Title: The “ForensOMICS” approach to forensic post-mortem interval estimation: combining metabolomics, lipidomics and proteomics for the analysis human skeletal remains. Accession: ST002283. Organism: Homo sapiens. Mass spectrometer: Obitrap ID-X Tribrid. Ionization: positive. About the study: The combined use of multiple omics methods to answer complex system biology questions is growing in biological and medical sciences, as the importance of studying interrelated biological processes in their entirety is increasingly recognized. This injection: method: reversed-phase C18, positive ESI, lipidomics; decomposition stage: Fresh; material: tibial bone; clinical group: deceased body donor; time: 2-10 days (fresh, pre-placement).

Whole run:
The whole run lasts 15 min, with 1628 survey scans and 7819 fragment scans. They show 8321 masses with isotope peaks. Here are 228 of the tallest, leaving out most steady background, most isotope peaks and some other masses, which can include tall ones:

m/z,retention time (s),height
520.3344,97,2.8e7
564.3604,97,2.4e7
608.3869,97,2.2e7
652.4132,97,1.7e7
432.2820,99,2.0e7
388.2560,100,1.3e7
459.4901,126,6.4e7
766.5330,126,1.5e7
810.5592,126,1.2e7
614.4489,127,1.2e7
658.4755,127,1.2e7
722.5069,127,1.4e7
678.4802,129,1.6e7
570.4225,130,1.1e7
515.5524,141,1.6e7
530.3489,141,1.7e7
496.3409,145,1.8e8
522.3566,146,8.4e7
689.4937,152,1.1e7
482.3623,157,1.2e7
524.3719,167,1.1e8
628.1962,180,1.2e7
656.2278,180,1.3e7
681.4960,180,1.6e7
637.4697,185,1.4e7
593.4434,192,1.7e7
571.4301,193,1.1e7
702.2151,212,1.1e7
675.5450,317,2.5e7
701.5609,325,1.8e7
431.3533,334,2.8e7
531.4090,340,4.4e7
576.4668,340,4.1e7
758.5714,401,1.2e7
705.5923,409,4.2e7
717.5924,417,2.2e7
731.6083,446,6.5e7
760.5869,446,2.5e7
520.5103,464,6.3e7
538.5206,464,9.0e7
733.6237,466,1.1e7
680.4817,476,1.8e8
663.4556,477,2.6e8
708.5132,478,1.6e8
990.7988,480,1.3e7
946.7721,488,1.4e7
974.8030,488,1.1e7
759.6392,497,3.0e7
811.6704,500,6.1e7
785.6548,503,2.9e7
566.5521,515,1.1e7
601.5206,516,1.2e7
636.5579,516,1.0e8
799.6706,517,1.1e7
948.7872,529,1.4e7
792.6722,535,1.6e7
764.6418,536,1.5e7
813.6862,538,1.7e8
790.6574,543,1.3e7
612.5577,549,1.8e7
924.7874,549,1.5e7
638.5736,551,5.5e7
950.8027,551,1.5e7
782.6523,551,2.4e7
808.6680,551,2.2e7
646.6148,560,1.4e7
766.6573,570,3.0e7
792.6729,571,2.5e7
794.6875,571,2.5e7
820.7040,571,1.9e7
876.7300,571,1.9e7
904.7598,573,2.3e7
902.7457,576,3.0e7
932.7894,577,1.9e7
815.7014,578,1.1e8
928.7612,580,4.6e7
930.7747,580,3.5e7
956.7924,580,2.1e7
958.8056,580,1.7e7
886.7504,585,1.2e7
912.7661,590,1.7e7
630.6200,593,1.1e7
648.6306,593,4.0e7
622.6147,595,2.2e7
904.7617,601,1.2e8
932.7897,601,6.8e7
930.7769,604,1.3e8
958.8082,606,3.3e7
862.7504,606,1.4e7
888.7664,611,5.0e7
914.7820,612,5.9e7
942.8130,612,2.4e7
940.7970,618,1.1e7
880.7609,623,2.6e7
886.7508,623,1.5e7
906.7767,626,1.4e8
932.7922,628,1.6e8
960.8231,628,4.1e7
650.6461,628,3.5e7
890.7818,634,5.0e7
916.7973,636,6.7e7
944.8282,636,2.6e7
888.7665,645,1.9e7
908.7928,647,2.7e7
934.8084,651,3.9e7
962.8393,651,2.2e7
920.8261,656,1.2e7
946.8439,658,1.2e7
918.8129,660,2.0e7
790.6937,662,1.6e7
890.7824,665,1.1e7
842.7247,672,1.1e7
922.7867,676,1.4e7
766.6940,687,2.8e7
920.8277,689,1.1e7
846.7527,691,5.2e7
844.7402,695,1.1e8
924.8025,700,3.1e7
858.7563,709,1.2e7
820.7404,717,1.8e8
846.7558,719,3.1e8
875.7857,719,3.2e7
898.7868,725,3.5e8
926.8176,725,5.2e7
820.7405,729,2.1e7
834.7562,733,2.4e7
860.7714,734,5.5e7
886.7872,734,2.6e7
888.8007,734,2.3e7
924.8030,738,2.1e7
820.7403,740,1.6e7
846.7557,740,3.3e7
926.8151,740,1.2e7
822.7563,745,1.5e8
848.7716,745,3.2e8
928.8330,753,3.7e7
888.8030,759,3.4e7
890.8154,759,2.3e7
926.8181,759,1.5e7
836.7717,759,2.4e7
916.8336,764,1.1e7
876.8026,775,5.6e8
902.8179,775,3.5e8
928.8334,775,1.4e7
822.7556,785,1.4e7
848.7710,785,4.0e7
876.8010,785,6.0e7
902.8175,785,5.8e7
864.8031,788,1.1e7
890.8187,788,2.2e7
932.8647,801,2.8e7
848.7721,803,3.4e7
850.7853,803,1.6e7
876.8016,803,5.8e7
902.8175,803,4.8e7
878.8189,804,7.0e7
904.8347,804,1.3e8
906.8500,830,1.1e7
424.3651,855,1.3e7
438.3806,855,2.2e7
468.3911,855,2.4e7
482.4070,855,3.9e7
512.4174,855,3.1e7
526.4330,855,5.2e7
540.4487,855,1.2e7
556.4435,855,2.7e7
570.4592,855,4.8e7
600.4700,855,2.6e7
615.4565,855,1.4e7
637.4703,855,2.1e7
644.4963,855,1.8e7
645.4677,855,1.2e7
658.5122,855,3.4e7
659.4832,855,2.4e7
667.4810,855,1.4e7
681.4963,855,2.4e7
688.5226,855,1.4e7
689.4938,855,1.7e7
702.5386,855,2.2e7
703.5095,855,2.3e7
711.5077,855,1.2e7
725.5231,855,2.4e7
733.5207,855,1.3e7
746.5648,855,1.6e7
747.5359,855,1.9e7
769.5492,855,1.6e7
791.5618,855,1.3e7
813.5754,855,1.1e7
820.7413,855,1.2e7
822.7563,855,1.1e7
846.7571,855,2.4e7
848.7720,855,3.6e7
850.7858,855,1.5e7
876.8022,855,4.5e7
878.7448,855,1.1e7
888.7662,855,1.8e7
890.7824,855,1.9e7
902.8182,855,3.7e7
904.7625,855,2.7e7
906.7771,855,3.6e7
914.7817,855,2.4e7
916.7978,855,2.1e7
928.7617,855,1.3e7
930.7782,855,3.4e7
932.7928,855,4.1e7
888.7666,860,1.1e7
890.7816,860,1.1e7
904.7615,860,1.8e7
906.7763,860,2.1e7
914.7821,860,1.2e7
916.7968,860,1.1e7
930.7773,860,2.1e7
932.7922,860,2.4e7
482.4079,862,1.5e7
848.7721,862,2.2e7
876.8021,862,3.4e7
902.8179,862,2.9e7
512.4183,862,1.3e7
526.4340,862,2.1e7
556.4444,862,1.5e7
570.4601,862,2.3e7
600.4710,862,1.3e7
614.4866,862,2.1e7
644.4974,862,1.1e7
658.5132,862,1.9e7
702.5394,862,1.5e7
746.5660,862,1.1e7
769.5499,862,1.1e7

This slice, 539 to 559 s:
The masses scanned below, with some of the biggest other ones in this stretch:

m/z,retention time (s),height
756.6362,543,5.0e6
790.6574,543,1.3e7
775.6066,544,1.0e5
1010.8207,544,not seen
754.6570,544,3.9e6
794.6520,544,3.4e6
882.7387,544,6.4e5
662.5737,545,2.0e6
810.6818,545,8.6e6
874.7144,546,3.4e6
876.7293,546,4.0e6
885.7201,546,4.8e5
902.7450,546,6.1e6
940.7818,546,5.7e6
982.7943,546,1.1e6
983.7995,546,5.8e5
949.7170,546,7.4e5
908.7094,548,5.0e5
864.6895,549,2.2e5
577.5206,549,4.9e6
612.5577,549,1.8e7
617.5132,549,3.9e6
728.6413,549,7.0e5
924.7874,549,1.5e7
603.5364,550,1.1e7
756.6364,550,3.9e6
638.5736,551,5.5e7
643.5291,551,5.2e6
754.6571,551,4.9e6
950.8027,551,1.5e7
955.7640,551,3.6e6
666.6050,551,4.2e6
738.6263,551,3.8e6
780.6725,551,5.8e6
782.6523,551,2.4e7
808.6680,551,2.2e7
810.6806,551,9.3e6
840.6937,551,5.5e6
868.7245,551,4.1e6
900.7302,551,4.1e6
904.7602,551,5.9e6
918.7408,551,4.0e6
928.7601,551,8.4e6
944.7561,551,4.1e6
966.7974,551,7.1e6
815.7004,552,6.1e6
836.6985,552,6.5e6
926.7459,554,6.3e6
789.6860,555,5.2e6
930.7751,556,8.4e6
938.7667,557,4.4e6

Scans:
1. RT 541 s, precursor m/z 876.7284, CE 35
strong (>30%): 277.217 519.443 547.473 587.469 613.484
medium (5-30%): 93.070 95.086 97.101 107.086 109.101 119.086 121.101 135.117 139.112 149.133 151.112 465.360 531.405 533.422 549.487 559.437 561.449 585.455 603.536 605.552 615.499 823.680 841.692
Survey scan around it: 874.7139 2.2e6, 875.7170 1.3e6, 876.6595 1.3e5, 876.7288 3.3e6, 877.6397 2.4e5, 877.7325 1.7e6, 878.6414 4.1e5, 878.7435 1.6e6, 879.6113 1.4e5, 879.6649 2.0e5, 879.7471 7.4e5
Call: Best ion formula, uncertain: C53H98NO8+.
Peak formulas, by exact mass: 841.692 = C53H93O7+ loss of H2O + NH3; 823.680 = C53H91O6+ loss of 2 H2O + NH3; 615.499 = C39H67O5+; 605.552 = C39H73O4+; 603.536 = C39H71O4+; 587.469 = C37H63O5+; 559.437 = C35H59O5+; 549.487 = C35H65O4+; 547.473 = C35H63O4+; 533.422 = C33H57O5+; 531.405 = C33H55O5+; 519.443 = C33H59O4+; 465.360 = C31H47NO2+•; 277.217 = C18H29O2+; 151.112 = C10H15O+; 149.133 = C11H17+; 139.112 = C9H15O+; 135.117 = C10H15+; 121.101 = C9H13+; 119.086 = C9H11+; 109.101 = C8H13+; 107.086 = C8H11+; 97.101 = C7H13+; 95.086 = C7H11+; 93.070 = C7H9+

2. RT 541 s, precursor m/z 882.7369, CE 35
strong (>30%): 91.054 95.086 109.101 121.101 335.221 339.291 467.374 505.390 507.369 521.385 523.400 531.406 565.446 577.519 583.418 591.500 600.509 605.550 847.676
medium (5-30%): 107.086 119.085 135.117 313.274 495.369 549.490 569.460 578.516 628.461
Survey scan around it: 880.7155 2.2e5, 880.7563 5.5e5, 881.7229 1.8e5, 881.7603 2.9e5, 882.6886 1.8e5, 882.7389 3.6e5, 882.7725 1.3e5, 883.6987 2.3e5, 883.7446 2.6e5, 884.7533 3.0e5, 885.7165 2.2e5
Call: Small ions: 135.117 C10H15+, 121.101 C9H13+, 119.085 C9H11+, 109.101 C8H13+, 107.086 C8H11+, 95.086 C7H11+, 91.054 C7H7+. Commonly read as 91.054 (benzyl or tropylium), though other structures fit.

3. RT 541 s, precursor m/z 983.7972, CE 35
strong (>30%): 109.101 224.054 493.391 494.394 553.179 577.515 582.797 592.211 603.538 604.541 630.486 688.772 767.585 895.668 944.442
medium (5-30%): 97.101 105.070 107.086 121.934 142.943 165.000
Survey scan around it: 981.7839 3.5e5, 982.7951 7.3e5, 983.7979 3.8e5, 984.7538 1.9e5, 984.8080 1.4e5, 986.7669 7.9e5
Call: Small ions: 109.101 C8H13+, 107.086 C8H11+, 105.070 C8H9+, 97.101 C7H13+.

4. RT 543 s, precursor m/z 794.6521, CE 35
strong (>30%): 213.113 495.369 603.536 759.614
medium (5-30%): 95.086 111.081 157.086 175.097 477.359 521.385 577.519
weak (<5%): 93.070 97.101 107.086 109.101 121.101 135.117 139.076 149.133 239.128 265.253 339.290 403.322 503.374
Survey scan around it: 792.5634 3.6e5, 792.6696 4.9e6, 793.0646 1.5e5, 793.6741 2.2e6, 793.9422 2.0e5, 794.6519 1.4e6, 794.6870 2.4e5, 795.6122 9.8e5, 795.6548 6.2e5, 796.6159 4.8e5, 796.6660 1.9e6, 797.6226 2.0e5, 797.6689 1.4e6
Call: Ion C47H88NO8+, likely [M+NH4]+ of C47H84O8; structure open. Likely class: Glycerolipids.
Peak formulas, by exact mass: 759.614 = C47H83O7+ loss of H2O + NH3; 603.536 = C39H71O4+; 577.519 = C37H69O4+; 521.385 = C31H53O6+; 495.369 = C29H51O6+; 477.359 = C29H49O5+; 339.290 = C21H39O3+; 265.253 = C18H33O+; 239.128 = C13H19O4+; 213.113 = C11H17O4+; 175.097 = C8H15O4+; 157.086 = C8H13O3+; 135.117 = C10H15+; 121.101 = C9H13+; 111.081 = C7H11O+; 109.101 = C8H13+; 95.086 = C7H11+

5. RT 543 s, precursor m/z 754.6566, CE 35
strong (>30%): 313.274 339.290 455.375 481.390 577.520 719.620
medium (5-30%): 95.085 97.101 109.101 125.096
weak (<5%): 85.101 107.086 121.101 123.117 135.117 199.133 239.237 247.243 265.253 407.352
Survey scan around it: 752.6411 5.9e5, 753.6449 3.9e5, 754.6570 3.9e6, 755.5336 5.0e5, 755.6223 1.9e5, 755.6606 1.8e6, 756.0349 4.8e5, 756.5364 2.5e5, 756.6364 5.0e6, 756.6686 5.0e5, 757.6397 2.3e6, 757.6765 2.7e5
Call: Best ion formula, uncertain: C45H88NO7+.
Peak formulas, by exact mass: 719.620 = C45H83O6+ loss of H2O + NH3; 577.520 = C37H69O4+; 481.390 = C29H53O5+; 455.375 = C27H51O5+; 339.290 = C21H39O3+; 313.274 = C19H37O3+; 239.237 = C16H31O+; 125.096 = C8H13O+; 109.101 = C8H13+; 97.101 = C7H13+; 95.085 = C7H11+

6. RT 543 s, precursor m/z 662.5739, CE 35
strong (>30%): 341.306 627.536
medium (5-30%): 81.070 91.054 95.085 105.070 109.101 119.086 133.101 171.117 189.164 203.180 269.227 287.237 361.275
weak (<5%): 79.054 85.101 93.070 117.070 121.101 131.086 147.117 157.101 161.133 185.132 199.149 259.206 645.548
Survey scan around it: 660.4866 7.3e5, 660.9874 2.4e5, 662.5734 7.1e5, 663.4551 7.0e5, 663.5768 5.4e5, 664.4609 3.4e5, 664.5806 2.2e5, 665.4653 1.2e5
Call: diacylglycerol; DG 18:0_20:4; C41H72O5; [M+NH4]+.
Peak formulas, by exact mass: 627.536 = C41H71O4+ loss of H2O + NH3; 361.275 = C23H37O3+; 341.306 = C21H41O3+; 287.237 = C20H31O+; 269.227 = C20H29+; 203.180 = C15H23+; 189.164 = C14H21+; 185.132 = C14H17+; 171.117 = C13H15+; 131.086 = C10H11+; 121.101 = C9H13+; 119.086 = C9H11+; 109.101 = C8H13+; 105.070 = C8H9+; 95.085 = C7H11+; 91.054 = C7H7+; 85.101 = C6H13+; 81.070 = C6H9+

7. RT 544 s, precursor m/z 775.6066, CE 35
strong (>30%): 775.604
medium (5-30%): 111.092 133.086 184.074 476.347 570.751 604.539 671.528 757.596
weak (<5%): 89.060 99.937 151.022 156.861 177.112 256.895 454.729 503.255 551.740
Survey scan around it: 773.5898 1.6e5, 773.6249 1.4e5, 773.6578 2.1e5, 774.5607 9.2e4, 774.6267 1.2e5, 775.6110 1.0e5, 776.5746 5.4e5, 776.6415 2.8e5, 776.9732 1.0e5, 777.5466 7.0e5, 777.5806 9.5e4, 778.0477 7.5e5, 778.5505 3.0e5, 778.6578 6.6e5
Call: Precursor loses H2O to 757.596. Small ions: 111.092 C6H11N2+, 89.060 C4H9O2+.

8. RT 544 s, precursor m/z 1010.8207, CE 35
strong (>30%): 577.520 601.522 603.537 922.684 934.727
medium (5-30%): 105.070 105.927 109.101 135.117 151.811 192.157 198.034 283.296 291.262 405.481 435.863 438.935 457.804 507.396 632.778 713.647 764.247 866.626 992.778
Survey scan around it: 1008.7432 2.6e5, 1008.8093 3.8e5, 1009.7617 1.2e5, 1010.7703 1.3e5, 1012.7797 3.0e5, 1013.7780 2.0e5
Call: Small ions: 135.117 C10H15+, 109.101 C8H13+, 105.070 C8H9+.

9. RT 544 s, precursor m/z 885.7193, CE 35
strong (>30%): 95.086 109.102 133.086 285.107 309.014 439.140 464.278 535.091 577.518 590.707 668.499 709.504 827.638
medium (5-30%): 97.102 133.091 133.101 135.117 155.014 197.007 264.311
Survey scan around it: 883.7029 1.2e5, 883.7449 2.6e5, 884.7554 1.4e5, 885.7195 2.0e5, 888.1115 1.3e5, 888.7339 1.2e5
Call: Small ions: 135.117 C10H15+, 109.102 C8H13+, 97.102 C7H13+, 95.086 C7H11+.

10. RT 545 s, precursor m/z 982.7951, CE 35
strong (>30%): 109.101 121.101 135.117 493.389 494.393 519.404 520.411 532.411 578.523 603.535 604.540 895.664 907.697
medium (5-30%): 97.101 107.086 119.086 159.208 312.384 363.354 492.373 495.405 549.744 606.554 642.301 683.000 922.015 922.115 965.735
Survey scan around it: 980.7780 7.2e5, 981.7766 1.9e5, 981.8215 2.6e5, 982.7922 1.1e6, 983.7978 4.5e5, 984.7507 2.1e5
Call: Small ions: 135.117 C10H15+, 121.101 C9H13+, 119.086 C9H11+, 109.101 C8H13+, 107.086 C8H11+, 97.101 C7H13+.

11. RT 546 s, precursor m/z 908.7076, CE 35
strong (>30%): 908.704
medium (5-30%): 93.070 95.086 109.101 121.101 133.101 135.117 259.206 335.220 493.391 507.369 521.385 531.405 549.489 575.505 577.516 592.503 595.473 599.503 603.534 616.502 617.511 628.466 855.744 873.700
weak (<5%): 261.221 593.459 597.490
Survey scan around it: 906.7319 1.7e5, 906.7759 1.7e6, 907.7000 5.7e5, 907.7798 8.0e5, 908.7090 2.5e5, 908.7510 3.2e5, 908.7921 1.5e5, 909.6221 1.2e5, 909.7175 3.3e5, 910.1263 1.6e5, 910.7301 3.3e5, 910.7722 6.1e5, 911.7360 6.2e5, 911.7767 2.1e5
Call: Small ions: 135.117 C10H15+, 121.101 C9H13+, 109.101 C8H13+, 95.086 C7H11+, 93.070 C7H9+. The spectrum may be mixed.

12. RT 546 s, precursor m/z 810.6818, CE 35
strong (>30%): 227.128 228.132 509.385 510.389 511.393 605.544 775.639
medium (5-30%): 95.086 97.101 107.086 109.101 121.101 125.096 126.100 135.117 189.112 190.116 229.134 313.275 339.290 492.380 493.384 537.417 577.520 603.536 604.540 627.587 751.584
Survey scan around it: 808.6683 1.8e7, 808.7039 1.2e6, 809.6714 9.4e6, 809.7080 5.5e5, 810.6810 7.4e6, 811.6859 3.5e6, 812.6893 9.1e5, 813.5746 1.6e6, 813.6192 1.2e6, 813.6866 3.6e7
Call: Best ion formula, uncertain: C48H92NO8+.

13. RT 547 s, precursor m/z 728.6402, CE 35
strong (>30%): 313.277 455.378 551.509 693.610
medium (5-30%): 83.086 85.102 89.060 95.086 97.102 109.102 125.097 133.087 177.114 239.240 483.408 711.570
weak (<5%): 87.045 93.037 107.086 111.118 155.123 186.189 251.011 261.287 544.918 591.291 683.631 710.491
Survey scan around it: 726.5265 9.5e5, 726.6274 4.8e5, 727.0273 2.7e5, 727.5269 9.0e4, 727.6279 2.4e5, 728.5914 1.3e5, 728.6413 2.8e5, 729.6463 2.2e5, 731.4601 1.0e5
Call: The ion is C43H86NO7+.

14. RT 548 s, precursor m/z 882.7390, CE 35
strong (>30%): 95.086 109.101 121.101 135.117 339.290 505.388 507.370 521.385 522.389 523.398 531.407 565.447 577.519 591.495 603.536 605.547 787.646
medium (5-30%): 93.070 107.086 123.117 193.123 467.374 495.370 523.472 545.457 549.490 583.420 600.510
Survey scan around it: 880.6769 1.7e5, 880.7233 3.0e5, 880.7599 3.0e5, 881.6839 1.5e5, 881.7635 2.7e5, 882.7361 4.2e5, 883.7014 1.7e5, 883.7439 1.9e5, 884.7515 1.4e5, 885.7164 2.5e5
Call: Small ions: 135.117 C10H15+, 123.117 C9H15+, 121.101 C9H13+, 109.101 C8H13+, 107.086 C8H11+, 95.086 C7H11+, 93.070 C7H9+.

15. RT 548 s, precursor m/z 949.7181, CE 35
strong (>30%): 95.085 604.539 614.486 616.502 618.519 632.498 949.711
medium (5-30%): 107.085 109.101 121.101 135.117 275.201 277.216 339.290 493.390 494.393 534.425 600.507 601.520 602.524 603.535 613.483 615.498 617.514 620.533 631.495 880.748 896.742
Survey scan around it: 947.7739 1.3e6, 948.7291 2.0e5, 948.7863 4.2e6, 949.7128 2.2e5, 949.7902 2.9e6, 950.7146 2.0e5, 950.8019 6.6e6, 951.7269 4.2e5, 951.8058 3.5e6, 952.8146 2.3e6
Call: Small ions: 135.117 C10H15+, 121.101 C9H13+, 109.101 C8H13+, 107.085 C8H11+, 95.085 C7H11+. The spectrum may be mixed.

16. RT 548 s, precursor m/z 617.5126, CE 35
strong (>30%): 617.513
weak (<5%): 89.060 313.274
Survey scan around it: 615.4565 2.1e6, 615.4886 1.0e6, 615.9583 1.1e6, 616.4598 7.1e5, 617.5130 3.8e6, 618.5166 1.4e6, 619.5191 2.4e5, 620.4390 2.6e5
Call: Best ion formula, uncertain: C37H70NaO5+.
Peak formulas, by exact mass: 617.513 = precursor; 313.274 = C19H37O3+

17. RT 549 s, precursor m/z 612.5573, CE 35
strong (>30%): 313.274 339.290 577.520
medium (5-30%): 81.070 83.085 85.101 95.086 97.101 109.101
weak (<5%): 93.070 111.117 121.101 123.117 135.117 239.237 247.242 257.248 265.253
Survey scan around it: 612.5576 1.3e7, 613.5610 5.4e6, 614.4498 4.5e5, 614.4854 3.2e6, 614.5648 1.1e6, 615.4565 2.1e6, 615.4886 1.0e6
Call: Level 3: DG 16:0_18:1 | C37H70O5 | [M+NH4]+. Double-bond positions are not determined.
Peak formulas, by exact mass: 577.520 = C37H69O4+ loss of H2O + NH3; 339.290 = C21H39O3+; 313.274 = C19H37O3+; 135.117 = C10H15+; 121.101 = C9H13+; 109.101 = C8H13+; 97.101 = C7H13+; 95.086 = C7H11+; 85.101 = C6H13+; 83.085 = C6H11+; 81.070 = C6H9+

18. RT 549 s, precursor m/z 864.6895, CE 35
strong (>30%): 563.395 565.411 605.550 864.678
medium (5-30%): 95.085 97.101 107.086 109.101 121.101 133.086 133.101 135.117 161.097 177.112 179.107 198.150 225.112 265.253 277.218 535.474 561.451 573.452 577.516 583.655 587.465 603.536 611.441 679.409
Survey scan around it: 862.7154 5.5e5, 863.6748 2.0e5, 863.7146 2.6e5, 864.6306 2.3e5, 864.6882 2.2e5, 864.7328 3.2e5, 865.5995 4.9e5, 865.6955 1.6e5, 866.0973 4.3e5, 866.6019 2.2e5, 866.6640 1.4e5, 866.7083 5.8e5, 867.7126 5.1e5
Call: Small ions: 135.117 C10H15+, 121.101 C9H13+, 109.101 C8H13+, 107.086 C8H11+, 97.101 C7H13+, 95.085 C7H11+. The spectrum may be mixed.

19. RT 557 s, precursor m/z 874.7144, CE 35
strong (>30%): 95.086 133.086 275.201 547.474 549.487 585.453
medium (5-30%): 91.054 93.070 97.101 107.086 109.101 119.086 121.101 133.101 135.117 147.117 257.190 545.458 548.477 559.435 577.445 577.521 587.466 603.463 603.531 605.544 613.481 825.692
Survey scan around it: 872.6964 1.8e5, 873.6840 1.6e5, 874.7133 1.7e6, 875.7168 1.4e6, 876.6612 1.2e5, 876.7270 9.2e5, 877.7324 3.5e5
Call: Best ion formula, uncertain: C53H96NO8+. The call may need more than this one scan.
Peak formulas, by exact mass: 613.481 = C39H65O5+; 603.463 = C37H63O6+; 587.466 = C37H63O5+; 585.453 = C37H61O5+; 577.521 = C37H69O4+; 577.445 = C35H61O6+; 559.435 = C35H59O5+; 549.487 = C35H65O4+; 547.474 = C35H63O4+; 545.458 = C35H61O4+; 275.201 = C18H27O2+; 257.190 = C18H25O+; 147.117 = C11H15+; 135.117 = C10H15+; 121.101 = C9H13+; 119.086 = C9H11+; 109.101 = C8H13+; 107.086 = C8H11+; 97.101 = C7H13+; 95.086 = C7H11+; 93.070 = C7H9+; 91.054 = C7H7+

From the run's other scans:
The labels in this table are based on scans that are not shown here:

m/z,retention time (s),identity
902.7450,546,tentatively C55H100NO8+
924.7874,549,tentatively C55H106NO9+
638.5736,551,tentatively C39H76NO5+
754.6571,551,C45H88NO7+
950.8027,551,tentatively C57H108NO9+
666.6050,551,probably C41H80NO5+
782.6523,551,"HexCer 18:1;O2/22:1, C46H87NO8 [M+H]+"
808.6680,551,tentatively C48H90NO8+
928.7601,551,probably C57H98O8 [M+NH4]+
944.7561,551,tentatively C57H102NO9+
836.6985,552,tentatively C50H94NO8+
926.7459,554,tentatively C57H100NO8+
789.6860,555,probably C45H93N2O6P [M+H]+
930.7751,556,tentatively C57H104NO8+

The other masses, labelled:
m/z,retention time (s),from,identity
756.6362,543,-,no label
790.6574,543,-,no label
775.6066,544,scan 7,no label
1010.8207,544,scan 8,no label
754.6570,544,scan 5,tentatively C45H88NO7+
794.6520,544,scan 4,probably C47H84O8 [M+NH4]+
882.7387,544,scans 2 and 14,no label
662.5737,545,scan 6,"DG 18:0_20:4, C41H72O5 [M+NH4]+"
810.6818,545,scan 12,tentatively C48H92NO8+
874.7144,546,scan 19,tentatively C53H96NO8+
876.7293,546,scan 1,tentatively C53H98NO8+
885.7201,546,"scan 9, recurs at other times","no label (perhaps background, or a peak's tail)"
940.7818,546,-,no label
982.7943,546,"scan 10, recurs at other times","no label (perhaps background, or a peak's tail)"
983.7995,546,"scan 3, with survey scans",probably an isotope peak of 982.7943
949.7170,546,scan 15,no label
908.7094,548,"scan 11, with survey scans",probably an isotope peak of 907.7007
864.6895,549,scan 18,no label
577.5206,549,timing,probably [M+H-H2O]+ of the molecule that gives 612.5577 (DG 16:0_18:1)
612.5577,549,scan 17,"DG 16:0_18:1, C37H70O5 [M+NH4]+"
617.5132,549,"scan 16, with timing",probably [M+Na]+ of the molecule that gives 612.5577 (DG 16:0_18:1)
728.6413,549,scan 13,probably C43H86NO7+
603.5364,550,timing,probably [M+H-H2O]+ of the molecule that gives 638.5736 (tentatively C39H72O5)
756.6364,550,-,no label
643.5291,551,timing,probably [M+Na]+ of the molecule that gives 638.5736 (tentatively C39H72O5)
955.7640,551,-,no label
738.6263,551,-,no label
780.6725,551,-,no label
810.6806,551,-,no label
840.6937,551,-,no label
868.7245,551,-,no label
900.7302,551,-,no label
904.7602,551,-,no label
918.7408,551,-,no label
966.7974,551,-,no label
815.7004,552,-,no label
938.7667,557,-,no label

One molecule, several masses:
- At 549 s, 3 masses probably come from one molecule, DG 16:0_18:1 (C37H70O5): 612.5577 [M+NH4]+, 617.5132 [M+Na]+ and 577.5206 [M+H-H2O]+.
- At 551 s, 3 masses probably come from one molecule, C39H72O5: 638.5736 [M+NH4]+, 643.5291 [M+Na]+ and 603.5364 [M+H-H2O]+.